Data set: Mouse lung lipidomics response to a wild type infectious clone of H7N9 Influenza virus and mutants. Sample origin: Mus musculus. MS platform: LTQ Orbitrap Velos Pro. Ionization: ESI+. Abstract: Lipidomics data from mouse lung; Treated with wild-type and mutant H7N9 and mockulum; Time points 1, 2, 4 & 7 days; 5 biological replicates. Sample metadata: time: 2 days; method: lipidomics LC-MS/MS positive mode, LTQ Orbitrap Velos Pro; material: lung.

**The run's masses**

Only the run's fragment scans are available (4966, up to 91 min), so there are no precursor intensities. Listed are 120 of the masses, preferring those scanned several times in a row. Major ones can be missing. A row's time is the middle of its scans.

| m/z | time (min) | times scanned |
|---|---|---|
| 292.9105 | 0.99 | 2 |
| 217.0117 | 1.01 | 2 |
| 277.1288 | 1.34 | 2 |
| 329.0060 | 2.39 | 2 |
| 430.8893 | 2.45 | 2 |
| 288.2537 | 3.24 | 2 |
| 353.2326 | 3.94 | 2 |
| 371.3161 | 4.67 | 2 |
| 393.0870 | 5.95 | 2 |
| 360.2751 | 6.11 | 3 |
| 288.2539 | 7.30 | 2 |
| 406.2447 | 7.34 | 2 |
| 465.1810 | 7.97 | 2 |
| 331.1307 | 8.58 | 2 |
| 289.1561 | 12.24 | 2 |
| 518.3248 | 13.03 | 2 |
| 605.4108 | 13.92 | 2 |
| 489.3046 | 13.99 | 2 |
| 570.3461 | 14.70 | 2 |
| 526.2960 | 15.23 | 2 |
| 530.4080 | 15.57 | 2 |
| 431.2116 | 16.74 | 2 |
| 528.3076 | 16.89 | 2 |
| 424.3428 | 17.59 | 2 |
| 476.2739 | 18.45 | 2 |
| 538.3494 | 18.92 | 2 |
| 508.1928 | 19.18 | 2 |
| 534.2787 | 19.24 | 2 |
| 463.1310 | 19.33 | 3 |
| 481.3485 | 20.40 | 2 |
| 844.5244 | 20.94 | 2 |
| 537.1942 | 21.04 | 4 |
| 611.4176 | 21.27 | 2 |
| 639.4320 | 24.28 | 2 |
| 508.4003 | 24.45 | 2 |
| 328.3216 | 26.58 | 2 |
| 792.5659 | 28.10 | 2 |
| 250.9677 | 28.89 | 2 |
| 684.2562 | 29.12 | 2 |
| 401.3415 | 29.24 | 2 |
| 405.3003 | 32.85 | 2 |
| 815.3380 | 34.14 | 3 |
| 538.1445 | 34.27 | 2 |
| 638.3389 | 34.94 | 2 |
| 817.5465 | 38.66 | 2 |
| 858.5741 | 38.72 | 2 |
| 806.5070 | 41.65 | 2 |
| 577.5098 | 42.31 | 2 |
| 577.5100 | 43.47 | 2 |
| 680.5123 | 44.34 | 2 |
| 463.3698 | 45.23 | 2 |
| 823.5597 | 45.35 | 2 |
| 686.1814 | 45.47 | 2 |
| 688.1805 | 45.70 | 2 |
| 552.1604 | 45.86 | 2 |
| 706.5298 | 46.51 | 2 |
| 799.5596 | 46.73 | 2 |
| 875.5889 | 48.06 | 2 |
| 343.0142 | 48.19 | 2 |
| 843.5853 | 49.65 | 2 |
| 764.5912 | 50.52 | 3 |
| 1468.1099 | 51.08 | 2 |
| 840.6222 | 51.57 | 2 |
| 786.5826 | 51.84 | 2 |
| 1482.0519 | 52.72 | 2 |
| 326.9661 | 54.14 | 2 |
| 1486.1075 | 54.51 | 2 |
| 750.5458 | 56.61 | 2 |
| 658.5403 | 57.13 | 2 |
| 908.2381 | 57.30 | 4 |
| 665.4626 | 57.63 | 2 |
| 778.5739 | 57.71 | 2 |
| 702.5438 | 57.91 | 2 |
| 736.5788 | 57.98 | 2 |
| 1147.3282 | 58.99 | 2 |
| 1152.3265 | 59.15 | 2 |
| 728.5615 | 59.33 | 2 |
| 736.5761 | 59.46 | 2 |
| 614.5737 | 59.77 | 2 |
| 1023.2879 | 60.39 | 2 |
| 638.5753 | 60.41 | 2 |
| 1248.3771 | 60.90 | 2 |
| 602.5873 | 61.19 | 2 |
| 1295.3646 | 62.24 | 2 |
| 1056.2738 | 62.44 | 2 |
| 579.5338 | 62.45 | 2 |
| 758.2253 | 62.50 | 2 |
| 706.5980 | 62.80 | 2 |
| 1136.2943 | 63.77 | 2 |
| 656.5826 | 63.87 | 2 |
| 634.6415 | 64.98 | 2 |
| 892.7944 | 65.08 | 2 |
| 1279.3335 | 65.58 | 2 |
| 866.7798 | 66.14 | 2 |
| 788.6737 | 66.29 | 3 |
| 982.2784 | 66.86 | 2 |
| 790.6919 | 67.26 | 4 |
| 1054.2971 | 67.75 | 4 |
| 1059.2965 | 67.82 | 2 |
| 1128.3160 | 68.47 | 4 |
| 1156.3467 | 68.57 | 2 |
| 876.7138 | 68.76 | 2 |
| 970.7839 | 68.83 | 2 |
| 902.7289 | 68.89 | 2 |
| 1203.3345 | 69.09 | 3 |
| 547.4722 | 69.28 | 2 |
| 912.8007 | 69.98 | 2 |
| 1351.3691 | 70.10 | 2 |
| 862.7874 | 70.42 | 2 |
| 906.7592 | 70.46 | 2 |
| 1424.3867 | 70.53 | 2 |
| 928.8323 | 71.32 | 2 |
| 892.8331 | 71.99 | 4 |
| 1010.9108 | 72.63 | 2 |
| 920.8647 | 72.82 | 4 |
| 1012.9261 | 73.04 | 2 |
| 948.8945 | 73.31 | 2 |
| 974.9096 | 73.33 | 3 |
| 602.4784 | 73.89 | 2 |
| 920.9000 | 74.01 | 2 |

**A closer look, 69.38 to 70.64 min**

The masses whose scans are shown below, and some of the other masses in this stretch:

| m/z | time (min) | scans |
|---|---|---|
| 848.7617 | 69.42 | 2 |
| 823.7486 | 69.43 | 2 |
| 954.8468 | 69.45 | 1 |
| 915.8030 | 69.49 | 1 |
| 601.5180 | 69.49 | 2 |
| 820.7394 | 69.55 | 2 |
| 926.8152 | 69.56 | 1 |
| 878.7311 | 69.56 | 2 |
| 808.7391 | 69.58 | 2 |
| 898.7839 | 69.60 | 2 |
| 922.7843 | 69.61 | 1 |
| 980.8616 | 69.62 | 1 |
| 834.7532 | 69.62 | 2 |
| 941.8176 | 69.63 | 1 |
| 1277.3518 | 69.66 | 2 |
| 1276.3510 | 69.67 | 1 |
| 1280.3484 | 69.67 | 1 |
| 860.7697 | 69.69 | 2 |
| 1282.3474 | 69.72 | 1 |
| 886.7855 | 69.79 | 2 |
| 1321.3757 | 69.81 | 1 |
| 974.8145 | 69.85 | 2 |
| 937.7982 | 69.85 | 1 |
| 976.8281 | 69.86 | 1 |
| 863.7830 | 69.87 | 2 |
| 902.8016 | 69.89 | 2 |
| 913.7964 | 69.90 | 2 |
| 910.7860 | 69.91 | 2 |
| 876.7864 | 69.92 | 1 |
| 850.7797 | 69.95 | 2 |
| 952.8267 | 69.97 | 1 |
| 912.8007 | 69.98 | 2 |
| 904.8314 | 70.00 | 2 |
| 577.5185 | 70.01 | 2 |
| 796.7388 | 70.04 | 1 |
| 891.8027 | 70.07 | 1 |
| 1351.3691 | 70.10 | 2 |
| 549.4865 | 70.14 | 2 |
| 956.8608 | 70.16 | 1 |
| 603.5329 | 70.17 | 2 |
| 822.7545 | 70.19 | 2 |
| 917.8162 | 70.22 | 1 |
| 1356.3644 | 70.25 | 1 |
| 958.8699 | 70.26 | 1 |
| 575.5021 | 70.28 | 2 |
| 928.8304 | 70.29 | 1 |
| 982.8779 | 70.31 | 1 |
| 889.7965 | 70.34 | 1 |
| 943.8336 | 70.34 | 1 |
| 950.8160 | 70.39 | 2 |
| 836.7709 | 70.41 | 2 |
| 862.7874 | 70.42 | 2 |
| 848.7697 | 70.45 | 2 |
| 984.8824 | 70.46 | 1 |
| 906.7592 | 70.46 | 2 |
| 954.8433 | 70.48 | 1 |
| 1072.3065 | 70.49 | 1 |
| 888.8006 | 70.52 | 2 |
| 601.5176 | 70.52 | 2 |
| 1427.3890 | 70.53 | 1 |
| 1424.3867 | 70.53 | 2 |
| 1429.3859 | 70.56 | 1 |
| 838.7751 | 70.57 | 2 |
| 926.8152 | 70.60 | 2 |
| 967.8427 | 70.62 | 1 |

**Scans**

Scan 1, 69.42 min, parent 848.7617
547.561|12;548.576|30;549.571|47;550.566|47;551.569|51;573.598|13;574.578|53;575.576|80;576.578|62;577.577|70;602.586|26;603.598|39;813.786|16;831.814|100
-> Best ion formula, uncertain: C53H100NO6+. The selected precursor is its M+2 isotope peak.

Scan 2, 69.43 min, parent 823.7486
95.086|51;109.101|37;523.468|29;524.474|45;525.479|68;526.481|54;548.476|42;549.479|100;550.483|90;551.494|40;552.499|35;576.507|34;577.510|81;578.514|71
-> Best ion formula, uncertain: C50H99N2O6+.
Annotated peaks: m/z 95.086 C7H11+ | m/z 109.101 C8H13+ | m/z 550.483 C34H64NO4+ | m/z 552.499 C34H66NO4+ | m/z 577.510 C36H67NO4+• | m/z 578.514 C36H68NO4+

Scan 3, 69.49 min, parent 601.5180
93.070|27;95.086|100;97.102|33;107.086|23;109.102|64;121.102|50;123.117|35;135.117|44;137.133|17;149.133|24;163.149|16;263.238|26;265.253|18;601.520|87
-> Likely formula C39H70O5 ([M+H-H2O]+, ion C39H69O4+).
Annotated peaks: m/z 93.070 C7H9+ | m/z 95.086 C7H11+ | m/z 97.102 C7H13+ | m/z 107.086 C8H11+ | m/z 109.102 C8H13+ | m/z 121.102 C9H13+ | m/z 123.117 C9H15+ | m/z 135.117 C10H15+ | m/z 137.133 C10H17+ | m/z 149.133 C11H17+ | m/z 163.149 C12H19+ | m/z 263.238 C18H31O+ | m/z 265.253 C18H33O+ | m/z 601.520 C39H69O4+ precursor

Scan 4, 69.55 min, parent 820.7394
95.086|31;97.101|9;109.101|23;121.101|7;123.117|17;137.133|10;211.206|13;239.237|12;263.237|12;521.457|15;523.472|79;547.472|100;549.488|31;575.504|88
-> Level 3: TG 48:2 | C51H94O6 | [M+NH4]+.
Annotated peaks: m/z 95.086 C7H11+ | m/z 97.101 C7H13+ | m/z 109.101 C8H13+ | m/z 121.101 C9H13+ | m/z 123.117 C9H15+ | m/z 137.133 C10H17+ | m/z 211.206 C14H27O+ | m/z 239.237 C16H31O+ | m/z 263.237 C18H31O+ | m/z 521.457 C33H61O4+ | m/z 523.472 C33H63O4+ | m/z 547.472 C35H63O4+ | m/z 549.488 C35H65O4+ | m/z 575.504 C37H67O4+

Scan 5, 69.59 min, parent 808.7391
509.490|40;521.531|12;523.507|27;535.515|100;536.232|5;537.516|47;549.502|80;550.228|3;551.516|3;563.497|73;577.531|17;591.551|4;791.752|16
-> The ion is C50H98NO6+.

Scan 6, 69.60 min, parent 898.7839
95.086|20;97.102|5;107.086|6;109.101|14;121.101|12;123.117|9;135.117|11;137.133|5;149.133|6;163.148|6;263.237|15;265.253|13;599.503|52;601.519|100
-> [M+NH4]+ of TG 54:5, C57H100O6 (rule-based lipid annotation).
Annotated peaks: m/z 95.086 C7H11+ | m/z 97.102 C7H13+ | m/z 107.086 C8H11+ | m/z 109.101 C8H13+ | m/z 121.101 C9H13+ | m/z 123.117 C9H15+ | m/z 135.117 C10H15+ | m/z 137.133 C10H17+ | m/z 149.133 C11H17+ | m/z 163.148 C12H19+ | m/z 263.237 C18H31O+ | m/z 265.253 C18H33O+ | m/z 599.503 C39H67O4+ | m/z 601.519 C39H69O4+

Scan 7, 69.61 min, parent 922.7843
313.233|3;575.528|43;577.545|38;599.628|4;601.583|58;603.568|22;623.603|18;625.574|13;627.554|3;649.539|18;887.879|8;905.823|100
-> Best ion formula, uncertain: C59H104NO6+. Likely class: Glycerolipids.
Annotated peaks: m/z 575.528 C37H69NO3+• | m/z 601.583 C40H75NO2+• | m/z 623.603 C43H77NO+• | m/z 649.539 C40H73O6+

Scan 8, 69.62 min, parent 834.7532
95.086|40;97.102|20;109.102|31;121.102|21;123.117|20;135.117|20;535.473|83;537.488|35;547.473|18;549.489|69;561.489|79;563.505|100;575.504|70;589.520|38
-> Lipid: TG 49:2 (C52H96O6, [M+NH4]+).
Annotated peaks: m/z 95.086 C7H11+ | m/z 97.102 C7H13+ | m/z 109.102 C8H13+ | m/z 121.102 C9H13+ | m/z 123.117 C9H15+ | m/z 135.117 C10H15+ | m/z 535.473 C34H63O4+ | m/z 537.488 C34H65O4+ | m/z 547.473 C35H63O4+ | m/z 549.489 C35H65O4+ | m/z 561.489 C36H65O4+ | m/z 563.505 C36H67O4+ | m/z 575.504 C37H67O4+ | m/z 589.520 C38H69O4+

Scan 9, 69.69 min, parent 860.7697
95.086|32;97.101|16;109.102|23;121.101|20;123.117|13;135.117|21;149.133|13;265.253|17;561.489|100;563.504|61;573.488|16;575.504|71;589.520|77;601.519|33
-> Level 3: TG 51:3 | C54H98O6 | [M+NH4]+. Sum composition; the individual chains are not resolved.
Annotated peaks: m/z 95.086 C7H11+ | m/z 97.101 C7H13+ | m/z 109.102 C8H13+ | m/z 121.101 C9H13+ | m/z 123.117 C9H15+ | m/z 135.117 C10H15+ | m/z 149.133 C11H17+ | m/z 265.253 C18H33O+ | m/z 561.489 C36H65O4+ | m/z 563.504 C36H67O4+ | m/z 573.488 C37H65O4+ | m/z 575.504 C37H67O4+ | m/z 589.520 C38H69O4+ | m/z 601.519 C39H69O4+

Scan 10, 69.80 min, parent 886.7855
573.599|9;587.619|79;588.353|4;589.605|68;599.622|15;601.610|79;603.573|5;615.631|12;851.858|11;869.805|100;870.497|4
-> Best ion formula, uncertain: C56H104NO6+.

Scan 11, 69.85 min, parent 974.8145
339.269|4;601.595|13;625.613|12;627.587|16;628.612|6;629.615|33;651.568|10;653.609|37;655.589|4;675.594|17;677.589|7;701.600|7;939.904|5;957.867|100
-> Best ion formula, uncertain: C63H108NO6+.

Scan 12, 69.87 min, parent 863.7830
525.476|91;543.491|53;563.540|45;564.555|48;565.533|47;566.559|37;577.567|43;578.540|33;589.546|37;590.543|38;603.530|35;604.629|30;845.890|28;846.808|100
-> Best ion formula, uncertain: C53H103N2O6+. This ion alone may not settle the call.

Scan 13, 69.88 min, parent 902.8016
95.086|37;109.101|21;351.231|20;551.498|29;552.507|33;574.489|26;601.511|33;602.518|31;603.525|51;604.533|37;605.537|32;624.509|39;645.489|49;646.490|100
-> Fragments with one fitting formula: 109.101 C8H13+, 95.086 C7H11+. No confident formula. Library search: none.

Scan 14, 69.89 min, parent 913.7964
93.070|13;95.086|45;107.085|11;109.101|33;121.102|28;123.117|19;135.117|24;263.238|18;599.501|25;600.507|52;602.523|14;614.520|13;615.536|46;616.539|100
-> Fragments with one fitting formula: 135.117 C10H15+, 123.117 C9H15+, 121.102 C9H13+, 109.101 C8H13+, 107.085 C8H11+, 95.086 C7H11+, 93.070 C7H9+. No confident formula. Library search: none. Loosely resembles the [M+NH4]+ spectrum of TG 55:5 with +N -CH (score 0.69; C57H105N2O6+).

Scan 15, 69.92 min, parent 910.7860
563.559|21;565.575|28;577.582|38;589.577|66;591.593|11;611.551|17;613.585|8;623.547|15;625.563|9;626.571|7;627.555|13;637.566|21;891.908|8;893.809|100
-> Best ion formula, uncertain: C58H104NO6+.

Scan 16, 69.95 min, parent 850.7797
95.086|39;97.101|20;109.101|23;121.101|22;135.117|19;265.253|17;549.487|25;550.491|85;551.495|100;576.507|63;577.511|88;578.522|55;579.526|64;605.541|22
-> Best ion formula, uncertain: C53H102NO6+. The selected precursor is its M+2 isotope peak.

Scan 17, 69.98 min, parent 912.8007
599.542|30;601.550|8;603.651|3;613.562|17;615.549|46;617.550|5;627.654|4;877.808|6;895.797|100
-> The ion is C58H106NO6+. Likely class: Glycerolipids.
Annotated peaks: m/z 599.542 C40H71O3+ | m/z 617.550 C40H73O4+ | m/z 895.797 C58H105NO5+•

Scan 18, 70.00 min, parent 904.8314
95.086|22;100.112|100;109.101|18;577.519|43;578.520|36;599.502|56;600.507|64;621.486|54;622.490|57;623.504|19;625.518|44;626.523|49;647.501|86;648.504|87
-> Best ion formula, uncertain: C57H110NO6+. This scan alone may not settle the call.

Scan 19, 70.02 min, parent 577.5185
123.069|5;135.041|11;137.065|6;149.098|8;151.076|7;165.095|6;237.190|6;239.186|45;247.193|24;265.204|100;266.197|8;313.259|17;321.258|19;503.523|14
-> The ion is C37H69O4+. This scan alone may not settle the call.

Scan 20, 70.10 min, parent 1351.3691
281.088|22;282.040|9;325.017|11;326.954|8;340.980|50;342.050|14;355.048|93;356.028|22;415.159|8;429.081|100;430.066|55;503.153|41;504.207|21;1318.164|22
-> Likely siloxane background ion. This scan alone may not settle the call.

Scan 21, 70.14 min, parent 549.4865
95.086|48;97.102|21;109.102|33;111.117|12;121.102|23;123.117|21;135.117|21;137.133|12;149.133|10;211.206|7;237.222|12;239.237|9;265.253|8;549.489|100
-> Likely formula C35H66O5 ([M+H-H2O]+, ion C35H65O4+). Likely class: Glycerolipids.
Annotated peaks: m/z 95.086 C7H11+ | m/z 97.102 C7H13+ | m/z 109.102 C8H13+ | m/z 111.117 C8H15+ | m/z 121.102 C9H13+ | m/z 123.117 C9H15+ | m/z 135.117 C10H15+ | m/z 137.133 C10H17+ | m/z 149.133 C11H17+ | m/z 211.206 C14H27O+ | m/z 237.222 C16H29O+ | m/z 239.237 C16H31O+ | m/z 265.253 C18H33O+ | m/z 549.489 C35H65O4+ precursor

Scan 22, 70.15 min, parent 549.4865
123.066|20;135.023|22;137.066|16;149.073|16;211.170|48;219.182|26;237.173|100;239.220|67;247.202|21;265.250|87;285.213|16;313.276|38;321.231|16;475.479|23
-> The ion is C35H65O4+. This scan alone may not settle the call.

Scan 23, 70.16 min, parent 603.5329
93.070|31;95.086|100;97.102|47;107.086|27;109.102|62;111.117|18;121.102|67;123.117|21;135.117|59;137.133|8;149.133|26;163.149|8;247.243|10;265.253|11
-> Likely formula C39H72O5 ([M+H-H2O]+, ion C39H71O4+). Likely class: Glycerolipids.
Annotated peaks: m/z 93.070 C7H9+ | m/z 95.086 C7H11+ | m/z 97.102 C7H13+ | m/z 107.086 C8H11+ | m/z 109.102 C8H13+ | m/z 111.117 C8H15+ | m/z 121.102 C9H13+ | m/z 123.117 C9H15+ | m/z 135.117 C10H15+ | m/z 137.133 C10H17+ | m/z 149.133 C11H17+ | m/z 163.149 C12H19+ | m/z 247.243 C18H31+ | m/z 265.253 C18H33O+

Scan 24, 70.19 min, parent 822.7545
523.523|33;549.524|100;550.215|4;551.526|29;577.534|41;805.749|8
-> Best ion formula, uncertain: C51H100NO6+. This scan alone may not settle the call.

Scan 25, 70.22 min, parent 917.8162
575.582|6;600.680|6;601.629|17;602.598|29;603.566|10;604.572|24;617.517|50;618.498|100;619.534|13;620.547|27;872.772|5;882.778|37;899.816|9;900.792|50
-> Mass differences fit NH3 to 900.792, H2O + NH3 to 882.778. No confident formula. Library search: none.

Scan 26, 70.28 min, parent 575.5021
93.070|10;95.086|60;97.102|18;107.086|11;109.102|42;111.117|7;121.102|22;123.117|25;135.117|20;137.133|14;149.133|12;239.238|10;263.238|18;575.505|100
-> Likely formula C37H68O5 ([M+H-H2O]+, ion C37H67O4+). Likely class: Glycerolipids.
Annotated peaks: m/z 93.070 C7H9+ | m/z 95.086 C7H11+ | m/z 97.102 C7H13+ | m/z 107.086 C8H11+ | m/z 109.102 C8H13+ | m/z 111.117 C8H15+ | m/z 121.102 C9H13+ | m/z 123.117 C9H15+ | m/z 135.117 C10H15+ | m/z 137.133 C10H17+ | m/z 149.133 C11H17+ | m/z 239.238 C16H31O+ | m/z 263.238 C18H31O+ | m/z 575.505 C37H67O4+ precursor

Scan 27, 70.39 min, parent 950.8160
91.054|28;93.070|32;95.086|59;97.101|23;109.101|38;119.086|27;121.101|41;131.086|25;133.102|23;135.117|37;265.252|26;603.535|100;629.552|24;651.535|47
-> Level 3: TG 58:7 | C61H104O6 | [M+NH4]+.
Annotated peaks: m/z 91.054 C7H7+ | m/z 93.070 C7H9+ | m/z 95.086 C7H11+ | m/z 97.101 C7H13+ | m/z 109.101 C8H13+ | m/z 119.086 C9H11+ | m/z 121.101 C9H13+ | m/z 131.086 C10H11+ | m/z 133.102 C10H13+ | m/z 135.117 C10H15+ | m/z 265.252 C18H33O+ | m/z 603.535 C39H71O4+ | m/z 629.552 C41H73O4+ | m/z 651.535 C43H71O4+

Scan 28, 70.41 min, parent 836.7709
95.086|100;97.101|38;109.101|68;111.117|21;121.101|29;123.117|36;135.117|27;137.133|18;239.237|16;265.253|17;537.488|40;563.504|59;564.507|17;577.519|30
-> Lipid: TG 49:1 (C52H98O6, [M+NH4]+).
Annotated peaks: m/z 95.086 C7H11+ | m/z 97.101 C7H13+ | m/z 109.101 C8H13+ | m/z 111.117 C8H15+ | m/z 121.101 C9H13+ | m/z 123.117 C9H15+ | m/z 135.117 C10H15+ | m/z 137.133 C10H17+ | m/z 239.237 C16H31O+ | m/z 265.253 C18H33O+ | m/z 537.488 C34H65O4+ | m/z 563.504 C36H67O4+ | m/z 577.519 C37H69O4+

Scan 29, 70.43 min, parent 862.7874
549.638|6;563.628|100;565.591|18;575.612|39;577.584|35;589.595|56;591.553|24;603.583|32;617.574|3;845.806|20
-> Best ion formula, uncertain: C54H104NO6+.

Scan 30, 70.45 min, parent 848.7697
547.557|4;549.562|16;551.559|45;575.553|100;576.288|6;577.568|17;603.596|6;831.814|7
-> The ion is C53H102NO6+. This scan alone may not settle the call.

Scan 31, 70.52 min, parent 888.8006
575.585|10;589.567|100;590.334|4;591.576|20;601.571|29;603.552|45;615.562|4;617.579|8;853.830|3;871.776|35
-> Best ion formula, uncertain: C56H106NO6+.

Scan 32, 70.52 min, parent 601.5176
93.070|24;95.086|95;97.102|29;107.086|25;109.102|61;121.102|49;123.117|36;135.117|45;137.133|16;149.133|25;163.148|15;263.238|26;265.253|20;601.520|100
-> Likely formula C39H70O5 ([M+H-H2O]+, ion C39H69O4+).
Annotated peaks: m/z 93.070 C7H9+ | m/z 95.086 C7H11+ | m/z 97.102 C7H13+ | m/z 107.086 C8H11+ | m/z 109.102 C8H13+ | m/z 121.102 C9H13+ | m/z 123.117 C9H15+ | m/z 135.117 C10H15+ | m/z 137.133 C10H17+ | m/z 149.133 C11H17+ | m/z 163.148 C12H19+ | m/z 263.238 C18H31O+ | m/z 265.253 C18H33O+ | m/z 601.520 C39H69O4+ precursor

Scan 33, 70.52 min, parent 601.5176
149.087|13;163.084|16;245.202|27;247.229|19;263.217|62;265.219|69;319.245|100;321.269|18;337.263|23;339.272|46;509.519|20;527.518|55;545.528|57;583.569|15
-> Best ion formula, uncertain: C39H69O4+. This scan alone may not settle the call. Some main peaks are unassigned, so the spectrum may be mixed.

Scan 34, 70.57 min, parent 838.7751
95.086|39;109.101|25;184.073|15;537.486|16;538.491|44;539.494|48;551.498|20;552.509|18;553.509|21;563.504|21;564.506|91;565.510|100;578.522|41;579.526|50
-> Fragments with one fitting formula: 109.101 C8H13+, 95.086 C7H11+. No confident formula. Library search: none.

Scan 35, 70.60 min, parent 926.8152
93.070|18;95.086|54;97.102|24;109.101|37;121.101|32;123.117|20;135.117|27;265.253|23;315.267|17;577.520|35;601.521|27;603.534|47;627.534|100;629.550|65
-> triacylglycerol; TG 56:5; C59H104O6; [M+NH4]+.
Annotated peaks: m/z 93.070 C7H9+ | m/z 95.086 C7H11+ | m/z 97.102 C7H13+ | m/z 109.101 C8H13+ | m/z 121.101 C9H13+ | m/z 123.117 C9H15+ | m/z 135.117 C10H15+ | m/z 265.253 C18H33O+ | m/z 577.520 C37H69O4+ | m/z 601.521 C39H69O4+ | m/z 603.534 C39H71O4+ | m/z 627.534 C41H71O4+ | m/z 629.550 C41H73O4+

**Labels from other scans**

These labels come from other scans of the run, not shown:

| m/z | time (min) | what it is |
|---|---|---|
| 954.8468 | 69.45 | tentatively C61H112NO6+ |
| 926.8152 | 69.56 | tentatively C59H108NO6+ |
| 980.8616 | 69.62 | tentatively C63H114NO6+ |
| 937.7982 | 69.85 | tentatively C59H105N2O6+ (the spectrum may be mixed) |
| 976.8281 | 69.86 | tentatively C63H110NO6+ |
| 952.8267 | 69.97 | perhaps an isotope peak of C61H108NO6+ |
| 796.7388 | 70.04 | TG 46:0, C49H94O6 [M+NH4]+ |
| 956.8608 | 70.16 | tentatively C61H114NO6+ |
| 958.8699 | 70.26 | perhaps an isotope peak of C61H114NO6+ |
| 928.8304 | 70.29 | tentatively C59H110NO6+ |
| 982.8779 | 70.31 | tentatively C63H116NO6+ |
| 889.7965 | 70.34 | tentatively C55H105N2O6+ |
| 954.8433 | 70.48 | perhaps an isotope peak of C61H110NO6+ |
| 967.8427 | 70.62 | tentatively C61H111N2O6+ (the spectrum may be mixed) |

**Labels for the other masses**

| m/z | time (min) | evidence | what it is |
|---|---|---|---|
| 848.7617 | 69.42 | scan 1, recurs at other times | perhaps an isotope peak of C53H100NO6+ (perhaps background, or a peak's tail) |
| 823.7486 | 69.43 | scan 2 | tentatively C50H99N2O6+ |
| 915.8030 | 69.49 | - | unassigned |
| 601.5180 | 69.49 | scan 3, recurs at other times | probably C39H70O5 [M+H-H2O]+ (perhaps background, or a peak's tail) |
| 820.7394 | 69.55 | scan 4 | TG 48:2, C51H94O6 [M+NH4]+ |
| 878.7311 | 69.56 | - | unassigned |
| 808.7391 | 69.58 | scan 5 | probably C50H98NO6+ |
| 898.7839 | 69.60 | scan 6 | TG 54:5, C57H100O6 [M+NH4]+ |
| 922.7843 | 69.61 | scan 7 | tentatively C59H104NO6+ |
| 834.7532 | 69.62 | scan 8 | TG 49:2, C52H96O6 [M+NH4]+ |
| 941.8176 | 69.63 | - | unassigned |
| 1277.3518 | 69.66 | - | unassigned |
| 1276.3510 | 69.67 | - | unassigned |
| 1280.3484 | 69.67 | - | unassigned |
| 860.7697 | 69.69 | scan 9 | TG 51:3, C54H98O6 [M+NH4]+ |
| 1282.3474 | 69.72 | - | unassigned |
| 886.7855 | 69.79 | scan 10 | tentatively C56H104NO6+ |
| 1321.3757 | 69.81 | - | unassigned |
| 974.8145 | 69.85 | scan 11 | tentatively C63H108NO6+ |
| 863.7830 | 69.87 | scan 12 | tentatively C53H103N2O6+ |
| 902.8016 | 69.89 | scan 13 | unassigned |
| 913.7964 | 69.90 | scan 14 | unassigned |
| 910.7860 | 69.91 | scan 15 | tentatively C58H104NO6+ |
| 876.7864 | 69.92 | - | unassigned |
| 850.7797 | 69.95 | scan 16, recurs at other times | perhaps an isotope peak of C53H102NO6+ (perhaps background, or a peak's tail) |
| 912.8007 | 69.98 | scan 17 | C58H106NO6+ |
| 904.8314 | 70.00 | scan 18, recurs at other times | tentatively C57H110NO6+ (perhaps background, or a peak's tail) |
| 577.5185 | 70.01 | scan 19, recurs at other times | probably C37H69O4+ (perhaps background, or a peak's tail) |
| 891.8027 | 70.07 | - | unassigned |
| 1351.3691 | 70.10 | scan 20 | probably a siloxane background ion |
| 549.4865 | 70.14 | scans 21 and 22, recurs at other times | probably C35H66O5 [M+H-H2O]+ (perhaps background, or a peak's tail) |
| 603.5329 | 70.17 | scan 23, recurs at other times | probably C39H72O5 [M+H-H2O]+ (perhaps background, or a peak's tail) |
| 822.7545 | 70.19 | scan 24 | tentatively C51H100NO6+ |
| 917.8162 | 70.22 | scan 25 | unassigned |
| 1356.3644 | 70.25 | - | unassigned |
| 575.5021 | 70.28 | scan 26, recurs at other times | probably C37H68O5 [M+H-H2O]+ (perhaps background, or a peak's tail) |
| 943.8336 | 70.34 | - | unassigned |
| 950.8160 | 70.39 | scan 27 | TG 58:7, C61H104O6 [M+NH4]+ |
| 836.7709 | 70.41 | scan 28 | TG 49:1, C52H98O6 [M+NH4]+ |
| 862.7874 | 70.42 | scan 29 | tentatively C54H104NO6+ |
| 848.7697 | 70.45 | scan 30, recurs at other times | probably C53H102NO6+ (perhaps background, or a peak's tail) |
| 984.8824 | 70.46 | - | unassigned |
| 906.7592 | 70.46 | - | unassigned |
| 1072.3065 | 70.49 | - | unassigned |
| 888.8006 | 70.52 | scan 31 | tentatively C56H106NO6+ |
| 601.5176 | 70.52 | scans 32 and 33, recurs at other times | probably C39H70O5 [M+H-H2O]+ (perhaps background, or a peak's tail) |
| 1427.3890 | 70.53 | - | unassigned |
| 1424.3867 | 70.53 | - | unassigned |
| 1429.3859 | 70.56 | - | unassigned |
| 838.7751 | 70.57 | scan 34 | unassigned |
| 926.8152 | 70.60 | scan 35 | TG 56:5, C59H104O6 [M+NH4]+ |